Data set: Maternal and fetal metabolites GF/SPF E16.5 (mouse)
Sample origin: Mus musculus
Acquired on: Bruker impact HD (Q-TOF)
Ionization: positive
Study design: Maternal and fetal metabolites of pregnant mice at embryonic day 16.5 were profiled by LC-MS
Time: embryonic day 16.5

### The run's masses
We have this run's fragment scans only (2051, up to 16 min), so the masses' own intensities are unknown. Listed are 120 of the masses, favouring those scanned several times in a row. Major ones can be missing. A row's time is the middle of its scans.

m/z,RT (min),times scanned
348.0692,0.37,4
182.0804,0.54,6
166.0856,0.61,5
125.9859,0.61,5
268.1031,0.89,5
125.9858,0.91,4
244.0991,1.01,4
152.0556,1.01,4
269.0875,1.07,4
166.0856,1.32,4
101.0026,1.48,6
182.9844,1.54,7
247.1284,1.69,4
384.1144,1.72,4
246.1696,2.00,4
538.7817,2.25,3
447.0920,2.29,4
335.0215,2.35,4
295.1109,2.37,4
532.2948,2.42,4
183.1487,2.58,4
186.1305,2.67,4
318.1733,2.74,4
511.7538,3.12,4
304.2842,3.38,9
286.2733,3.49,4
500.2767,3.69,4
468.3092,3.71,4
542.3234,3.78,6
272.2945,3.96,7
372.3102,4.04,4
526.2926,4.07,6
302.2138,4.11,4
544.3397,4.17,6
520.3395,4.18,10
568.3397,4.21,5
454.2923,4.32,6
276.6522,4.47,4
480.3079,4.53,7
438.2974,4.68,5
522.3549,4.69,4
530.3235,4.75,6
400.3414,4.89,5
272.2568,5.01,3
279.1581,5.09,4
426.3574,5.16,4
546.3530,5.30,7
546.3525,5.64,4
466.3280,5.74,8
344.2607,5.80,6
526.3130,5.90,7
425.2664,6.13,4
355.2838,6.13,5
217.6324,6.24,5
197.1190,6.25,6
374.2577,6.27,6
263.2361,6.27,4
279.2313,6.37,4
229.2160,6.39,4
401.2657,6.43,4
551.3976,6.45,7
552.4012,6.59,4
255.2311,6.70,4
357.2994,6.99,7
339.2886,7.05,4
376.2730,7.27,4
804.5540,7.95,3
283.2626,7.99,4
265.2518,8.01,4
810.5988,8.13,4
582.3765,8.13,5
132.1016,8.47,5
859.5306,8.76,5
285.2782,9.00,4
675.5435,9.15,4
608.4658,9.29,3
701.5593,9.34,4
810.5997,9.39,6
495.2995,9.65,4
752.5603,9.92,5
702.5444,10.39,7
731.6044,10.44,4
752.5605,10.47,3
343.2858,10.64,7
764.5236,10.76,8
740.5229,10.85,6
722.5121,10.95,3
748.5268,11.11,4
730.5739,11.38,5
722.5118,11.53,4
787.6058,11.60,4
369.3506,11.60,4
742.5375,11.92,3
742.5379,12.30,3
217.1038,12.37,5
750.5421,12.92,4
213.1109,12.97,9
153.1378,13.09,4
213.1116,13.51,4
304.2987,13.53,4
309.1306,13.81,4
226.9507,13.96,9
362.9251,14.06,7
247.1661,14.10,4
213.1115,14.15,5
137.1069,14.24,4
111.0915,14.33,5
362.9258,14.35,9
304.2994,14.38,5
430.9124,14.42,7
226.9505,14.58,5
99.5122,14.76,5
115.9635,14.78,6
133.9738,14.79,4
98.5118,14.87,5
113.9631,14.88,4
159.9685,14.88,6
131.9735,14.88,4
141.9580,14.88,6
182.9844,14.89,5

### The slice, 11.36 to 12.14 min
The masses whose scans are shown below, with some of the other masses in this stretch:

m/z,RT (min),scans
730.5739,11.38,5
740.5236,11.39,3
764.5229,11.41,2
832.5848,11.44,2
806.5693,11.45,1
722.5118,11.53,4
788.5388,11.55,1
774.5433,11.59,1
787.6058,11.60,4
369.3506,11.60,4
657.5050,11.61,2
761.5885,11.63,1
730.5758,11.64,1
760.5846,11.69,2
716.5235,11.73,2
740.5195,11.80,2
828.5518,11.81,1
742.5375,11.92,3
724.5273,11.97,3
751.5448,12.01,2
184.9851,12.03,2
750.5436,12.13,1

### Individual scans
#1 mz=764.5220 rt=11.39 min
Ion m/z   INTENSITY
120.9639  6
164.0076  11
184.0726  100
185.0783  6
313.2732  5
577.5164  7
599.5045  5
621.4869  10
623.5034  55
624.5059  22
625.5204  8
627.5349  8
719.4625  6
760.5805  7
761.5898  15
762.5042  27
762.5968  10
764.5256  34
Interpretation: Tentative composition C43H75NO8P+. Class: Glycerophospholipids.
Annotated peaks: 184.0726 = C5H15NO4P+ | 313.2732 = C19H37O3+ | 577.5164 = C37H69O4+ loss of C6H6NO4P | 623.5034 = C41H67O4+ loss of C2H8NO4P | 625.5204 = C41H69O4+ loss of C2H6NO4P | 627.5349 = C41H71O4+ loss of C2H4NO4P | 719.4625 = C41H68O8P+ loss of C2H7N | 764.5256 = C43H75NO8P+ precursor

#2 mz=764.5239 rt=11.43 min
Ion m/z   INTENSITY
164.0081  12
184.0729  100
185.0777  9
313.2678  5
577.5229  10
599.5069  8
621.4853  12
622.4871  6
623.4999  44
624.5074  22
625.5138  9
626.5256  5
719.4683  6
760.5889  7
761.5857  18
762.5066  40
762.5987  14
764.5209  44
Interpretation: Tentative composition C43H75NO8P+. Class: Glycerophospholipids.
Annotated peaks: 184.0729 = C5H15NO4P+ | 577.5229 = C40H67NO+• | 623.4999 = C41H67O4+ loss of C2H8NO4P | 624.5074 = C37H71NO4P+ loss of C6H4O4 | 625.5138 = C41H69O4+ loss of C2H6NO4P | 764.5209 = C43H75NO8P+ precursor

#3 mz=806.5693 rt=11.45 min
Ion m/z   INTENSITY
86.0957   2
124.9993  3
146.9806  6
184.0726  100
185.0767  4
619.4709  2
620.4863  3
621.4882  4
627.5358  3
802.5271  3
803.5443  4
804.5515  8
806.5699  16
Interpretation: Likely formula C46H80NO8P ([M+H]+, ion C46H81NO8P+). Class: Glycerophospholipids.
Annotated peaks: 184.0726 = C5H15NO4P+ | 806.5699 = C46H81NO8P+ precursor

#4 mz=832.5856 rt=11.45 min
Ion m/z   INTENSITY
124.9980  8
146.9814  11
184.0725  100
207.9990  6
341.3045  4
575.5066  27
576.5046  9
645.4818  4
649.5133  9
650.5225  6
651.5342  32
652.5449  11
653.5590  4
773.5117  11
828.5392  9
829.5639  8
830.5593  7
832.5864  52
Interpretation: Probably PC 40:7, C48H82NO8P, as [M+H]+.
Annotated peaks: 184.0725 = C5H15NO4P+ | 207.9990 = C5H7NO6P+ | 341.3045 = C21H41O3+ | 773.5117 = C45H74O8P+ loss of C3H9N | 832.5864 = C48H83NO8P+ precursor

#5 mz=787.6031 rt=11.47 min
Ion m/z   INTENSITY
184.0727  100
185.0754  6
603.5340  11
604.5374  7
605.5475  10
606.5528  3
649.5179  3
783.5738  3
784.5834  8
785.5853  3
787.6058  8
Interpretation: Ion formula C44H85NO8P+; adduct and structure open. Class: Glycerophospholipids. What was isolated is the M+1 isotope of that ion.

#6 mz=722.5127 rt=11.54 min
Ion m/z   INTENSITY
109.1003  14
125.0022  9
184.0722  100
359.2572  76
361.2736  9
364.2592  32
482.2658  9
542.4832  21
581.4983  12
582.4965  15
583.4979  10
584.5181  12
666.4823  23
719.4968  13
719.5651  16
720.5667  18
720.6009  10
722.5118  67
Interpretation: Ion formula C41H73NO7P+; adduct and structure open. Class: Glycerophospholipids.
Annotated peaks: 109.1003 = C8H13+ | 184.0722 = C5H15NO4P+ | 359.2572 = C23H35O3+ | 361.2736 = C23H37O3+ | 364.2592 = C18H39NO4P+ | 482.2658 = C25H41NO6P+ | 582.4965 = C35H69NO3P+ loss of C6H4O4 | 666.4823 = C38H69NO6P+ loss of C3H4O | 722.5118 = C41H73NO7P+ precursor

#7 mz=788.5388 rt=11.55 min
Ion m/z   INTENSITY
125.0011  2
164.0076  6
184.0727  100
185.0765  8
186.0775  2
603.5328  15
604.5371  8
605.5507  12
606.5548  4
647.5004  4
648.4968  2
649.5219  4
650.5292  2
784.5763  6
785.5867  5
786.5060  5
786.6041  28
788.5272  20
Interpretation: Likely formula C42H78NO10P ([M+H]+, ion C42H79NO10P+). Class: Glycerophospholipids.
Annotated peaks: 184.0727 = C5H15NO4P+ | 603.5328 = C39H71O4+ loss of C3H8NO6P | 604.5371 = C35H75NO4P+ loss of C7H4O6 | 605.5507 = C39H73O4+ loss of C3H6NO6P

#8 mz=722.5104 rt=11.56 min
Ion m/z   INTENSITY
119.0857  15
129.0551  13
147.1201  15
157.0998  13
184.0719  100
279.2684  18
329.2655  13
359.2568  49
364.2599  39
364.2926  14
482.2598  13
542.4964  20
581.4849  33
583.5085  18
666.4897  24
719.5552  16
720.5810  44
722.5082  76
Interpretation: Ion formula C41H73NO7P+; adduct and structure open. Class: Glycerophospholipids.
Annotated peaks: 119.0857 = C9H11+ | 129.0551 = C6H9O3+ | 157.0998 = C12H13+ | 184.0719 = C5H15NO4P+ | 279.2684 = C19H35O+ | 329.2655 = C19H37O4+ | 359.2568 = C23H35O3+ | 583.5085 = C39H67O3+ loss of C2H6NO4P | 722.5082 = C41H73NO7P+ precursor

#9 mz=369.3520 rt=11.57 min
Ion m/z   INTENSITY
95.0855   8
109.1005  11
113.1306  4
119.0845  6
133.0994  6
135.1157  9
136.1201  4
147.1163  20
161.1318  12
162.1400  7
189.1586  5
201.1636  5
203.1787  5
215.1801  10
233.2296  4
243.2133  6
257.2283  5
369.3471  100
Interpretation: Ion formula C27H45+; adduct and structure open. Class: Steroids and steroid derivatives.
Annotated peaks: 95.0855 = C7H11+ | 109.1005 = C8H13+ | 119.0845 = C9H11+ | 135.1157 = C10H15+ | 147.1163 = C11H15+ | 161.1318 = C12H17+ | 162.1400 = C12H18+• | 201.1636 = C15H21+ loss of C12H24 | 203.1787 = C15H23+ loss of C12H22 | 215.1801 = C16H23+ loss of C11H22 | 369.3471 = C27H45+ precursor

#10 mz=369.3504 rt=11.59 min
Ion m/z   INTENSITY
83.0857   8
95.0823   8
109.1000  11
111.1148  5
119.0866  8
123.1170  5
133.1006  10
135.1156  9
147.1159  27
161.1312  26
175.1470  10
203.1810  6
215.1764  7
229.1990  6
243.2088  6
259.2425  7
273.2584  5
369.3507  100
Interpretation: Ion formula C27H45+; adduct and structure open. Class: Steroids and steroid derivatives.
Annotated peaks: 83.0857 = C6H11+ | 109.1000 = C8H13+ | 123.1170 = C9H15+ | 133.1006 = C10H13+ | 135.1156 = C10H15+ | 147.1159 = C11H15+ | 161.1312 = C12H17+ | 175.1470 = C13H19+ loss of C14H26 | 243.2088 = C18H27+ loss of C9H18 | 259.2425 = C19H31+ loss of C8H14 | 273.2584 = C20H33+ loss of C7H12 | 369.3507 = C27H45+ precursor

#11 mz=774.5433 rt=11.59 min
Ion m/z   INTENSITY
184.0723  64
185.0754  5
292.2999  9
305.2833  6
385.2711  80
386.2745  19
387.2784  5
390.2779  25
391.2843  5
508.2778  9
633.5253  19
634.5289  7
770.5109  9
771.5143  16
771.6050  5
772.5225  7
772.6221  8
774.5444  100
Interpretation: Ion formula C45H77NO7P+; adduct and structure open. Class: Glycerophospholipids.
Annotated peaks: 184.0723 = C5H15NO4P+ | 292.2999 = C20H38N+ | 305.2833 = C21H37O+ | 391.2843 = C24H39O4+ | 508.2778 = C27H43NO6P+ | 633.5253 = C43H69O3+ loss of C2H8NO4P | 774.5444 = C45H77NO7P+ precursor

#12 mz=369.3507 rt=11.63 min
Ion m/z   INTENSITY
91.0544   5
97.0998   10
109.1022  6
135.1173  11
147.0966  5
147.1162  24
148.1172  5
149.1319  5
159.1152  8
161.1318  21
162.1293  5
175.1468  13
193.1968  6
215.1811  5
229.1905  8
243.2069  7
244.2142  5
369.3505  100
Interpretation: Ion formula C27H45+; adduct and structure open. Class: Steroids and steroid derivatives.
Annotated peaks: 91.0544 = C7H7+ | 97.0998 = C7H13+ | 135.1173 = C10H15+ | 147.1162 = C11H15+ | 149.1319 = C11H17+ | 159.1152 = C12H15+ | 161.1318 = C12H17+ | 175.1468 = C13H19+ loss of C14H26 | 369.3505 = C27H45+ precursor

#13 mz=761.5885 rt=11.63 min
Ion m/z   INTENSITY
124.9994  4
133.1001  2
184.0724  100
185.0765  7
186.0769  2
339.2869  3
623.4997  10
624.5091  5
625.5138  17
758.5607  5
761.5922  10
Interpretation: Probably PC 34:1, C42H82NO8P, as [M+H]+. What was isolated is the M+1 isotope of that ion.

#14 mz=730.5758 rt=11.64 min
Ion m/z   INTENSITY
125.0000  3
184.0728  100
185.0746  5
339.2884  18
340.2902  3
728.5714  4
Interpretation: Ion formula C41H81NO7P+; adduct and structure open. Class: Glycerophospholipids.
Annotated peaks: 184.0728 = C5H15NO4P+ | 339.2884 = C21H39O3+

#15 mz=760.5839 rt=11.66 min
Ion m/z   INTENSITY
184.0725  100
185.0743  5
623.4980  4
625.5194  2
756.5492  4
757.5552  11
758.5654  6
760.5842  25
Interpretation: phosphatidylcholine; PC 34:1; C42H82NO8P; [M+H]+. Only the total of carbons and double bonds is known.
Annotated peaks: 184.0725 = C5H15NO4P+ | 760.5842 = C42H83NO8P+ precursor

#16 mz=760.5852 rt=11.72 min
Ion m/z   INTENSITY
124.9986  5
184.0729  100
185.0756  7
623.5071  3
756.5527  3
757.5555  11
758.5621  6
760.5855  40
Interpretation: PC 34:1, C42H82NO8P, [M+H]+; phosphatidylcholine by its class-specific fragments.
Annotated peaks: 124.9986 = C2H6O4P+ | 184.0729 = C5H15NO4P+ | 760.5855 = C42H83NO8P+ precursor

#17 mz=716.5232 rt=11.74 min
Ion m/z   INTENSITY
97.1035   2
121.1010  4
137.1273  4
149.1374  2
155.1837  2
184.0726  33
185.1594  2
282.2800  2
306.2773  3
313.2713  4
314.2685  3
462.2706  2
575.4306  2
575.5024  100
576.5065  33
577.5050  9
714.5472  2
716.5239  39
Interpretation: Ion formula C39H75NO8P+; adduct and structure open. Class: Glycerophospholipids.
Annotated peaks: 184.0726 = C5H15NO4P+ | 313.2713 = C19H37O3+ | 575.5024 = C37H67O4+ loss of C2H8NO4P | 716.5239 = C39H75NO8P+ precursor

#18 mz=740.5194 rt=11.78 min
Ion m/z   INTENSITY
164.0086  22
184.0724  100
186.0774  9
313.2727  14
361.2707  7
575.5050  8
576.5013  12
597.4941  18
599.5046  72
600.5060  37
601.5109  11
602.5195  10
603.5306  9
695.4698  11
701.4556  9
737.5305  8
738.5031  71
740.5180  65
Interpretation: Tentative composition C41H75NO8P+. Class: Glycerophospholipids.
Annotated peaks: 184.0724 = C5H15NO4P+ | 313.2727 = C19H37O3+ | 361.2707 = C23H37O3+ | 599.5046 = C39H67O4+ loss of C2H8NO4P | 600.5060 = C35H71NO4P+ loss of C6H4O4 | 603.5306 = C39H71O4+ loss of C2H4NO4P | 740.5180 = C41H75NO8P+ precursor

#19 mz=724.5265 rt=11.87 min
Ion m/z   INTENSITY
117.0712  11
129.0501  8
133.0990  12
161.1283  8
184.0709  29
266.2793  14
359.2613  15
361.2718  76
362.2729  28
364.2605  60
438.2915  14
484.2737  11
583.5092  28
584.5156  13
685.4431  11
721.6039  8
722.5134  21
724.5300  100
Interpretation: Ion formula C41H75NO7P+; adduct and structure open. Class: Glycerophospholipids.
Annotated peaks: 359.2613 = C26H33N+• | 361.2718 = C23H37O3+ | 583.5092 = C39H67O3+ loss of C2H8NO4P | 584.5156 = C35H71NO3P+ loss of C6H4O4 | 724.5300 = C41H75NO7P+ precursor

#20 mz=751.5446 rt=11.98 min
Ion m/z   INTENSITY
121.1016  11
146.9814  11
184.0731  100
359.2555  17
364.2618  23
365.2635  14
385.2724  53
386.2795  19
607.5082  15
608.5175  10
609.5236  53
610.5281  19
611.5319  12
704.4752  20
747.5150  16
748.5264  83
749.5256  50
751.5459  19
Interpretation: Tentative composition C43H77NO7P+. What was isolated is the M+1 isotope of that ion.

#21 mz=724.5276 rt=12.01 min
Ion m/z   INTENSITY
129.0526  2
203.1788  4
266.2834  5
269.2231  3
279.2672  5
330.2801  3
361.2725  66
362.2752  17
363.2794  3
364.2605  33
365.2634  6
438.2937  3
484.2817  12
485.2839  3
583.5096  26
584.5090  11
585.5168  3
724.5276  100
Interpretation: Tentatively the lipid PE O-36:5 (C41H74NO7P, [M+H]+).
Annotated peaks: 203.1788 = C15H23+ | 266.2834 = C18H36N+ | 279.2672 = C19H35O+ | 330.2801 = C22H36NO+ | 361.2725 = C23H37O3+ | 438.2937 = C21H45NO6P+ | 484.2817 = C25H43NO6P+ | 583.5096 = C39H67O3+ loss of C2H8NO4P | 724.5276 = C41H75NO7P+ precursor

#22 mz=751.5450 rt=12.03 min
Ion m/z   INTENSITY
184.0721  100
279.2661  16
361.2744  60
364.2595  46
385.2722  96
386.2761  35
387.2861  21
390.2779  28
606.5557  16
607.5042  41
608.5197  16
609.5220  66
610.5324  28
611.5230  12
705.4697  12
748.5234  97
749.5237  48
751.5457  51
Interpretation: Tentative composition C43H77NO7P+. What was isolated is the M+1 isotope of that ion.

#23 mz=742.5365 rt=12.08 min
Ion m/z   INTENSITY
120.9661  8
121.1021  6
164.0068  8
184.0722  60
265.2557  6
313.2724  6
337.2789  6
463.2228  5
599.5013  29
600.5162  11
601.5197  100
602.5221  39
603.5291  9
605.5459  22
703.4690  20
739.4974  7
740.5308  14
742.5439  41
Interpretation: Ion formula C41H77NO8P+; adduct and structure open. Class: Glycerophospholipids.
Annotated peaks: 184.0722 = C5H15NO4P+ | 313.2724 = C19H37O3+ | 599.5013 = C39H67O4+ | 601.5197 = C39H69O4+ loss of C2H8NO4P | 603.5291 = C39H71O4+ loss of C2H6NO4P | 605.5459 = C39H73O4+ loss of C2H4NO4P | 742.5439 = C41H77NO8P+ precursor

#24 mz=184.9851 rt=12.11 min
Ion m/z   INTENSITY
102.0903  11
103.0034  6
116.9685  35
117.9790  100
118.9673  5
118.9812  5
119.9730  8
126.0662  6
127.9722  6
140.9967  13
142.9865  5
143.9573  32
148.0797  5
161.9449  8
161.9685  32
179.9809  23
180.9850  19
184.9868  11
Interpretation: Reads as inorganic or metal-containing ion.

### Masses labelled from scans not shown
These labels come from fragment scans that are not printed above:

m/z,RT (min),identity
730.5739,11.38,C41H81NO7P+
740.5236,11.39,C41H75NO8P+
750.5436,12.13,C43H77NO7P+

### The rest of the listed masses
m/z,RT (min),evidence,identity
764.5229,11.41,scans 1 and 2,tentatively C43H75NO8P+
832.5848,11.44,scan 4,"likely PC 40:7, C48H82NO8P [M+H]+"
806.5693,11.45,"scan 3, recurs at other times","probably C46H80NO8P [M+H]+ (perhaps background, or a peak's tail)"
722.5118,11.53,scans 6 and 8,C41H73NO7P+
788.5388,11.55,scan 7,probably C42H78NO10P [M+H]+
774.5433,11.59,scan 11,C45H77NO7P+
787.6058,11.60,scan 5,perhaps an isotope peak of C44H85NO8P+
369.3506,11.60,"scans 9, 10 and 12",C27H45+
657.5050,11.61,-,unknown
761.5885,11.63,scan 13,perhaps an isotope peak of C42H83NO8P+
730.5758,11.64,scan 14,C41H81NO7P+
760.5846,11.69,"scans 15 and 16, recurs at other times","PC 34:1, C42H82NO8P [M+H]+ (perhaps background, or a peak's tail)"
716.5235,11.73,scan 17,C39H75NO8P+
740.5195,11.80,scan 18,tentatively C41H75NO8P+
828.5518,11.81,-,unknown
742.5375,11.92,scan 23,C41H77NO8P+
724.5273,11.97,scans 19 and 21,"tentatively PE O-36:5, C41H74NO7P [M+H]+"
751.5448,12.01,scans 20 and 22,perhaps an isotope peak of C43H77NO7P+
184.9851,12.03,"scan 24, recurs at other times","probably an inorganic or metal-containing ion (perhaps background, or a peak's tail)"